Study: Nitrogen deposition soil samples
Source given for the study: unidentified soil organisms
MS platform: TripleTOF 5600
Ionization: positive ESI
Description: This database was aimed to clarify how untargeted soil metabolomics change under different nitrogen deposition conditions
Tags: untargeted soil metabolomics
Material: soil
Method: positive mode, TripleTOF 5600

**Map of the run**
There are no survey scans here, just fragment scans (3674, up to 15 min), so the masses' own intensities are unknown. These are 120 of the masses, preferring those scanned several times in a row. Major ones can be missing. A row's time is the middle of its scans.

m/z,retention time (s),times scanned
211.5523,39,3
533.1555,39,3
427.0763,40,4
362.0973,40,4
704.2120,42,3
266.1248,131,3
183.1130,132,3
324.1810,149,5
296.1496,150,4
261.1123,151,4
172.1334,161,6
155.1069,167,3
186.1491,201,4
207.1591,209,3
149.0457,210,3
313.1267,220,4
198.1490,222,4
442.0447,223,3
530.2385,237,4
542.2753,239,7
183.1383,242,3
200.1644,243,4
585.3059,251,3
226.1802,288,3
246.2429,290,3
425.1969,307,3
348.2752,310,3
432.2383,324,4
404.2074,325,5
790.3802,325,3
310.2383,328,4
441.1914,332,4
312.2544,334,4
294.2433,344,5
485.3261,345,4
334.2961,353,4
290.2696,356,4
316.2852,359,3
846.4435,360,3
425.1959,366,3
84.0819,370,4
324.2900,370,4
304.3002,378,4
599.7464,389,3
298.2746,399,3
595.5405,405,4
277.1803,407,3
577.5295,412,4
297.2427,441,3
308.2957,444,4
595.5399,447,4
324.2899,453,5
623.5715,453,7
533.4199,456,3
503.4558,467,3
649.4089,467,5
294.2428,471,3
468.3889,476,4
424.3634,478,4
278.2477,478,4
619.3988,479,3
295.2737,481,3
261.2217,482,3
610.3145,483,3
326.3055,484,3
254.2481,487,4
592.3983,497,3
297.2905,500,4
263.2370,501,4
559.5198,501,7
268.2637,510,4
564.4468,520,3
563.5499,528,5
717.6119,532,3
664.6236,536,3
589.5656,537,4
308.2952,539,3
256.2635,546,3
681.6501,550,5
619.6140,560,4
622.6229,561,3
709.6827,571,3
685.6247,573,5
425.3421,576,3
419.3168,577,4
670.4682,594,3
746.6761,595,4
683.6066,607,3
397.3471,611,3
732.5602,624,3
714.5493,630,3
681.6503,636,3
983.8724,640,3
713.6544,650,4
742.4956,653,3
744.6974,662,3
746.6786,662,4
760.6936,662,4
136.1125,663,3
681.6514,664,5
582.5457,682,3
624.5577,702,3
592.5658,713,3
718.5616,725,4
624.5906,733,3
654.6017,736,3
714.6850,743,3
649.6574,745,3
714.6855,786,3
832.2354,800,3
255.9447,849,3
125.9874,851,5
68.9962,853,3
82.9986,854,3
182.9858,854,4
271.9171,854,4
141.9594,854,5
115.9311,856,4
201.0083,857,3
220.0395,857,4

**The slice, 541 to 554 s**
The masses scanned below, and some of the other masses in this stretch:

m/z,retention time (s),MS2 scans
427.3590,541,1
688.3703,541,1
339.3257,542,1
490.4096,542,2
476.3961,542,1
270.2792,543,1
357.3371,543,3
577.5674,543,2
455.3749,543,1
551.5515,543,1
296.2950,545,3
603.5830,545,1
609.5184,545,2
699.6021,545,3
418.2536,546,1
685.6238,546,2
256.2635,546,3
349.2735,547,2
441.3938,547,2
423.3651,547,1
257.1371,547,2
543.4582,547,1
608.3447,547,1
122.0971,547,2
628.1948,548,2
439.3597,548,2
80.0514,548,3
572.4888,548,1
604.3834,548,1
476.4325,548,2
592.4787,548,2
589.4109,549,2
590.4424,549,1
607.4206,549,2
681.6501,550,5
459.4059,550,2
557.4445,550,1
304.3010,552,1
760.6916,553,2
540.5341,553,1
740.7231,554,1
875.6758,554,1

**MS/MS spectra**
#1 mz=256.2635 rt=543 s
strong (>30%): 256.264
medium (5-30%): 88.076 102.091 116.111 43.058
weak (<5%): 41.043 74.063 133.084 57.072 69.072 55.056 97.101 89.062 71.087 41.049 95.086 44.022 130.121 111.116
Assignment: Tentatively Palmitamide, CCCCCCCCCCCCCCCC(N)=O or a related isomer (C16H33NO, [M+H]+).

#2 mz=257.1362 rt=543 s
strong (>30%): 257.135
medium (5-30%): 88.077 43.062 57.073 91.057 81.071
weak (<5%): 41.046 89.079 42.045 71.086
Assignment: The ion is C11H22NaO5+. Another ion of the same compound would help confirm this.

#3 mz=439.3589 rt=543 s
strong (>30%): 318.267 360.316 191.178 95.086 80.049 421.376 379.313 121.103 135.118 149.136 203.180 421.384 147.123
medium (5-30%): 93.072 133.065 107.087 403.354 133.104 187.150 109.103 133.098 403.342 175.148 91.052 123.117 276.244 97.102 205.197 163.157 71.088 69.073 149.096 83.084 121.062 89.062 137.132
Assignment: The ion is C30H47O2+.

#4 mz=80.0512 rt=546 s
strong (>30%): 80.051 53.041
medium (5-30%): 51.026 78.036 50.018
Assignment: The ion is C5H6N+.

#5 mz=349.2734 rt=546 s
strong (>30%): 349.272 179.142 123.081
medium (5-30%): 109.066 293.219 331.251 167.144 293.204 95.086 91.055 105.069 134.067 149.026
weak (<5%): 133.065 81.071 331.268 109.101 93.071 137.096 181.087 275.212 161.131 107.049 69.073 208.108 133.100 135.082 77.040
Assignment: C22H37O3+; most likely C22H36O3 as [M+H]+. No structure assigned. Confidence 0.84.
Ranked candidates for C22H36O3 [M+H]+: 12,15-Epoxy-13,14-dimethyleicosa-10,12,14-trienoic acid, CCCCCc1oc(C=CCCCCCCCCC(=O)O)c(C)c1C (0.18) | other (0.82)
Peak assignments: 77.040 = C6H5+ | 81.071 = C6H9+ | 91.055 = C7H7+ | 93.071 = C7H9+ | 95.086 = C7H11+ | 105.069 = C8H9+ | 107.049 = C7H7O+ | 109.066 = C7H9O+ | 109.101 = C8H13+ | 123.081 = C8H11O+ | 133.065 = C9H9O+ | 133.100 = C10H13+ | 137.096 = C9H13O+ | 167.144 = C11H19O+ (loss of C11H18O2) | 179.142 = C12H19O+ (loss of C10H18O2) | 181.087 = C10H13O3+ (loss of C12H24) | 349.272 = C22H37O3+ (precursor)

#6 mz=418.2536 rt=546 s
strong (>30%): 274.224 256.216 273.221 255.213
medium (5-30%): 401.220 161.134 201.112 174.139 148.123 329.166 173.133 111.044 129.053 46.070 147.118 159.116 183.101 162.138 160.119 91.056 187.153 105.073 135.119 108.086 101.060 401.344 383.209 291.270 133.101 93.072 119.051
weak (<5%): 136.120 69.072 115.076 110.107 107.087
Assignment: Small ions: 161.134 C12H17+, 93.072 C7H9+. No confident formula. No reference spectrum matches.

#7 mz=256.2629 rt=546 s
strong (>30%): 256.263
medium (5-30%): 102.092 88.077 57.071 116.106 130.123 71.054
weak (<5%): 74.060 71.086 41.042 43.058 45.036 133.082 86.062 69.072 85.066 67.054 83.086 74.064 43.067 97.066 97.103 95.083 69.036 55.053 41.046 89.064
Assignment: Likely Palmitamide, CCCCCCCCCCCCCCCC(N)=O or a close isomer (C16H33NO, [M+H]+). Confidence 0.84. Class: Fatty Acyls.
Peak assignments: 57.071 = C4H9+ (loss of C12H25NO) | 67.054 = C5H7+ | 71.086 = C5H11+ (loss of C11H23NO) | 74.060 = C3H8NO+ (loss of C13H26) | 83.086 = C6H11+ (loss of C10H23NO) | 85.066 = C5H9O+ (loss of C11H25N) | 86.062 = C4H8NO+ (loss of C12H26) | 88.077 = C4H10NO+ (loss of C12H24) | 97.066 = C6H9O+ | 97.103 = C7H13+ (loss of C9H21NO) | 102.092 = C5H12NO+ (loss of C11H22) | 116.106 = C6H14NO+ (loss of C10H20) | 130.123 = C7H16NO+ (loss of C9H18) | 256.263 = C16H34NO+ (precursor)

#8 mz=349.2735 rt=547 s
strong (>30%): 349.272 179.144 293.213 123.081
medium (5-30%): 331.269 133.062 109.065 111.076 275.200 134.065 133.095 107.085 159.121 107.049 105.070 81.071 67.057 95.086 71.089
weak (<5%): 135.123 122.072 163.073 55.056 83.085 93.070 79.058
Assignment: Ion formula probably C22H37O3+. Confidence 0.77.
Ranked candidates for C22H36O3 [M+H]+: CCCC=Cc1oc(CCCCCCCCCCC(=O)O)c(C)c1C (0.09) | 12,15-Epoxy-13,14-dimethyleicosa-10,12,14-trienoic acid, CCCCCc1oc(C=CCCCCCCCCC(=O)O)c(C)c1C (0.07) | other (0.84)
Peak assignments: 81.071 = C6H9+ | 83.085 = C6H11+ | 93.070 = C7H9+ | 95.086 = C7H11+ | 105.070 = C8H9+ | 107.049 = C7H7O+ | 107.085 = C8H11+ | 109.065 = C7H9O+ | 123.081 = C8H11O+ | 179.144 = C12H19O+ (loss of C10H18O2) | 275.200 = C18H27O2+ (loss of C4H10O) | 293.213 = C18H29O3+ (loss of C4H8) | 349.272 = C22H37O3+ (precursor)

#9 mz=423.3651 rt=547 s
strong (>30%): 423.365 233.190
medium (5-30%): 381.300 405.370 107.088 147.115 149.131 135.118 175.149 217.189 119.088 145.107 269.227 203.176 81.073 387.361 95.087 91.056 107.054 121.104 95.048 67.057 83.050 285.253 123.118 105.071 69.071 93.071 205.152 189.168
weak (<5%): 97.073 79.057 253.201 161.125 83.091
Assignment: Ion formula probably C30H47O+. This scan alone may not settle the call.

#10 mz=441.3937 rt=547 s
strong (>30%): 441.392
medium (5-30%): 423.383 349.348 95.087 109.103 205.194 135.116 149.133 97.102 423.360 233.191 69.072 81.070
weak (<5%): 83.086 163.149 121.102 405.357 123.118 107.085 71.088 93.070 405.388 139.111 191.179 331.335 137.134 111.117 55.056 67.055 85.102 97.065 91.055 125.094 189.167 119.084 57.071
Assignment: The ion is C27H53O4+. Confidence 0.99. Class: Glycerolipids.
Peak assignments: 57.071 = C4H9+ | 67.055 = C5H7+ | 81.070 = C6H9+ | 83.086 = C6H11+ | 85.102 = C6H13+ | 91.055 = C7H7+ | 93.070 = C7H9+ | 95.087 = C7H11+ | 97.065 = C6H9O+ | 97.102 = C7H13+ | 107.085 = C8H11+ | 109.103 = C8H13+ | 111.117 = C8H15+ | 119.084 = C9H11+ | 121.102 = C9H13+ | 123.118 = C9H15+ | 135.116 = C10H15+ | 137.134 = C10H17+ | 139.111 = C9H15O+ | 149.133 = C11H17+ | 163.149 = C12H19+ | 191.179 = C14H23+ | 205.194 = C15H25+ | 233.191 = C16H25O+ | 331.335 = C24H43+ | 349.348 = C24H45O+ (loss of C3H8O3) | 423.383 = C27H51O3+ (loss of H2O) | 441.392 = C27H53O4+ (precursor)

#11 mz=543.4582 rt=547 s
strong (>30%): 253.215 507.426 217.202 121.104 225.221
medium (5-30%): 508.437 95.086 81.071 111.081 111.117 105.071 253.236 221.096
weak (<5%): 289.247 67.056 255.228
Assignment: Small ions: 111.117 C8H15+, 105.071 C8H9+, 95.086 C7H11+, 81.071 C6H9+. No confident formula. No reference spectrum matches.

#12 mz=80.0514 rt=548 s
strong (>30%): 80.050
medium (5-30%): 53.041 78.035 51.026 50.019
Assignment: The ion is C5H6N+.

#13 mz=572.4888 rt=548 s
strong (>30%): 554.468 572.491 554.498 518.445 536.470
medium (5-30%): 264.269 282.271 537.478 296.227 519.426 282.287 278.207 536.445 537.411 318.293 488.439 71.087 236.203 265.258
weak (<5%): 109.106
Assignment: The ion is C33H66NO6+. This scan alone may not settle the call.

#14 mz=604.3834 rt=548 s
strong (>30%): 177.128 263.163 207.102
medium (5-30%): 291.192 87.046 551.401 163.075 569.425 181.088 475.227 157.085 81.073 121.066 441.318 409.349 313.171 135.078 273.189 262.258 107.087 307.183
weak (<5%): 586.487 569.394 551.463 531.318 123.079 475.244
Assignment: [M+NH4]+ of C34H50O8; best candidate, uncertain: Cc1cc(CCC(=O)OCCOCCOCCOC(=O)CCc2cc(C)c(O)c(C(C)(C)C)c2)cc(C(C)(C)C)c1O. Confidence 0.51. Class: Benzene and substituted derivatives.
Ranked candidates for C34H50O8 [M+NH4]+: Cc1cc(CCC(=O)OCCOCCOCCOC(=O)CCc2cc(C)c(O)c(C(C)(C)C)c2)cc(C(C)(C)C)c1O (0.51) | Cc1cc(O)c(C(C)(C)C)cc1CCC(=O)OCCOCCOCCOC(=O)CCc1cc(C(C)(C)C)c(O)cc1C (0.05) | other (0.44)
Peak assignments: 121.066 = C8H9O+ | 157.085 = C8H13O3+ | 163.075 = C10H11O2+ | 177.128 = C12H17O+ | 181.088 = C10H13O3+ | 207.102 = C12H15O3+ | 263.163 = C16H23O3+ | 409.349 = C29H45O+ (loss of C5H9NO7)

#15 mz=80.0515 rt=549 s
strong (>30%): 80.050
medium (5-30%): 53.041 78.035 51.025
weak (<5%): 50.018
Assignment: The ion is C5H6N+.

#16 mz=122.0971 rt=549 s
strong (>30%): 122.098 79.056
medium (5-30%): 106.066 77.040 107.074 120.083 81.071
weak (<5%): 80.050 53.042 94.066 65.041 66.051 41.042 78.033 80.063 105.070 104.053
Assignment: C8H12N+; most likely C8H11N as [M+H]+. No structure assigned. Confidence 0.99.
Ranked candidates for C8H11N [M+H]+: 2,4,6-Trimethylpyridine, Cc1cc(C)nc(C)c1 (0.28) | 2,3,6-trimethylpyridine, Cc1ccc(C)c(C)n1 (0.06) | 2,3,5-Trimethylpyridine, Cc1cnc(C)c(C)c1 (0.04) | other (0.62)
Peak assignments: 77.040 = C6H5+ (loss of C2H7N) | 78.033 = C5H4N+ (loss of C3H8) | 79.056 = C6H7+ (loss of C2H5N) | 80.050 = C5H6N+ (loss of C3H6) | 81.071 = C6H9+ (loss of C2H3N) | 94.066 = C6H8N+ (loss of C2H4) | 105.070 = C8H9+ (loss of NH3) | 106.066 = C7H8N+ (loss of CH4) | 122.098 = C8H12N+ (precursor)

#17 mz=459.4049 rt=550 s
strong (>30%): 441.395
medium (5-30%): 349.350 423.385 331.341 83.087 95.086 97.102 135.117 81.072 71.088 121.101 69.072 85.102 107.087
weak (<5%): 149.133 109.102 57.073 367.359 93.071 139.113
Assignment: Probably MG 24:0;O, C27H54O5, as [M+H]+. Confidence 0.70.
Peak assignments: 69.072 = C5H9+ | 81.072 = C6H9+ | 83.087 = C6H11+ | 85.102 = C6H13+ | 93.071 = C7H9+ | 95.086 = C7H11+ | 97.102 = C7H13+ | 107.087 = C8H11+ | 109.102 = C8H13+ | 121.101 = C9H13+ | 135.117 = C10H15+ | 139.113 = C9H15O+ | 149.133 = C11H17+ | 349.350 = C24H45O+ | 367.359 = C24H47O2+ (loss of C3H8O3) | 423.385 = C27H51O3+ (loss of 2 H2O) | 441.395 = C27H53O4+ (loss of H2O)

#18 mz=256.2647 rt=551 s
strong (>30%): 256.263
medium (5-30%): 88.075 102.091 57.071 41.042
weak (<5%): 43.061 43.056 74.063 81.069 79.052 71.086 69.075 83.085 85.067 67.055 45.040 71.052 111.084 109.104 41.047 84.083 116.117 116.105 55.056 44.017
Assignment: Tentatively Palmitamide, CCCCCCCCCCCCCCCC(N)=O or a related isomer (C16H33NO, [M+H]+). Confidence 0.57. Class: Fatty Acyls.
Peak assignments: 43.056 = C3H7+ | 57.071 = C4H9+ (loss of C12H25NO) | 67.055 = C5H7+ | 71.086 = C5H11+ (loss of C11H23NO) | 81.069 = C6H9+ | 83.085 = C6H11+ (loss of C10H23NO) | 88.075 = C4H10NO+ (loss of C12H24) | 102.091 = C5H12NO+ (loss of C11H22) | 256.263 = C16H34NO+ (precursor)

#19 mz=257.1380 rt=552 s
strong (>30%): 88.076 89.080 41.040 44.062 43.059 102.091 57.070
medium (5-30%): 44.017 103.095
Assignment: Small ions: 88.076 C4H10NO+, 57.070 C4H9+. No confident formula. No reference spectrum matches.

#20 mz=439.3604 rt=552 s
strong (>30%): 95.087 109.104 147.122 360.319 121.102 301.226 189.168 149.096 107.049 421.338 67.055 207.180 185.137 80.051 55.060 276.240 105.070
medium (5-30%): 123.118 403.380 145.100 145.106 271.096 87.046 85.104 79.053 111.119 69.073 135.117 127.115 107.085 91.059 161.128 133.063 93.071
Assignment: Small ions: 123.118 C9H15+, 121.102 C9H13+, 95.087 C7H11+, 93.071 C7H9+, 80.051 C5H6N+, 67.055 C5H7+. No confident formula. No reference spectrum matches.

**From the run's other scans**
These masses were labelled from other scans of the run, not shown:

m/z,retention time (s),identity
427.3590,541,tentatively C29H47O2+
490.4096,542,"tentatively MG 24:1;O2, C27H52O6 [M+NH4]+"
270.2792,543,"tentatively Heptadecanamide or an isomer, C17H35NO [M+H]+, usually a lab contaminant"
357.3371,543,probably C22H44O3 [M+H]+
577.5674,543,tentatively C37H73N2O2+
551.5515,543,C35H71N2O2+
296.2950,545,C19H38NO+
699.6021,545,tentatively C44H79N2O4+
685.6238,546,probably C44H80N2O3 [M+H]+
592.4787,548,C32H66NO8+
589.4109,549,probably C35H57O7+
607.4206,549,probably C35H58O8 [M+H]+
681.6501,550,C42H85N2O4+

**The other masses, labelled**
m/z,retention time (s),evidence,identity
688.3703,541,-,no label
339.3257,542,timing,probably [M+H-H2O]+ of the molecule that gives 357.3371 (C22H44O3)
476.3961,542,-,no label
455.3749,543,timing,probably [M+H-H2O]+ of the molecule that gives 490.4096 (tentatively MG 24:1;O2)
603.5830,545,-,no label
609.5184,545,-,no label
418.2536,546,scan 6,no label
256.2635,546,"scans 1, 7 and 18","likely Palmitamide or an isomer, C16H33NO [M+H]+, usually a lab contaminant"
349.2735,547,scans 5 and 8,probably C22H36O3 [M+H]+
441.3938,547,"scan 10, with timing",probably [M+H-H2O]+ of the molecule that gives 459.4059 (likely MG 24:0;O)
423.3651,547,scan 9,tentatively C30H47O+
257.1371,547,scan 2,probably C11H22NaO5+
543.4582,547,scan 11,no label
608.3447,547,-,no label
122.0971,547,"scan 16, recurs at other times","probably C8H11N [M+H]+ (perhaps background, or a peak's tail)"
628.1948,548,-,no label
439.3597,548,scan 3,probably C30H47O2+
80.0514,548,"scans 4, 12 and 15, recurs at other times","probably C5H6N+ (perhaps background, or a peak's tail)"
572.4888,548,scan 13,probably C33H66NO6+
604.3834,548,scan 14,"tentatively Cc1cc(CCC(=O)OCCOCCOCCOC(=O)CCc2cc(C)c(O)c(C(C)(C)C)c2)cc(C(C)(C)C)c1O, C34H50O8 [M+NH4]+, usually a lab contaminant"
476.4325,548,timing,probably [M+NH4]+ of the molecule that gives 459.4059 (likely MG 24:0;O)
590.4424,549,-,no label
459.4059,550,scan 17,"likely MG 24:0;O, C27H54O5 [M+H]+"
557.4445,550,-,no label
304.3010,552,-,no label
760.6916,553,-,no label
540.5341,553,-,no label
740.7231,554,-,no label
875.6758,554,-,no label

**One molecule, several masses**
- At 542 s, 2 masses probably come from one molecule, tentatively MG 24:1;O2 (C27H52O6): 490.4096 [M+NH4]+ and 455.3749 [M+H-H2O]+.
- At 543 s, 2 masses probably come from one molecule, C22H44O3: 357.3371 [M+H]+ and 339.3257 [M+H-H2O]+.
- At 550 s, 3 masses probably come from one molecule, likely MG 24:0;O (C27H54O5): 459.4059 [M+H]+, 476.4325 [M+NH4]+ and 441.3938 [M+H-H2O]+.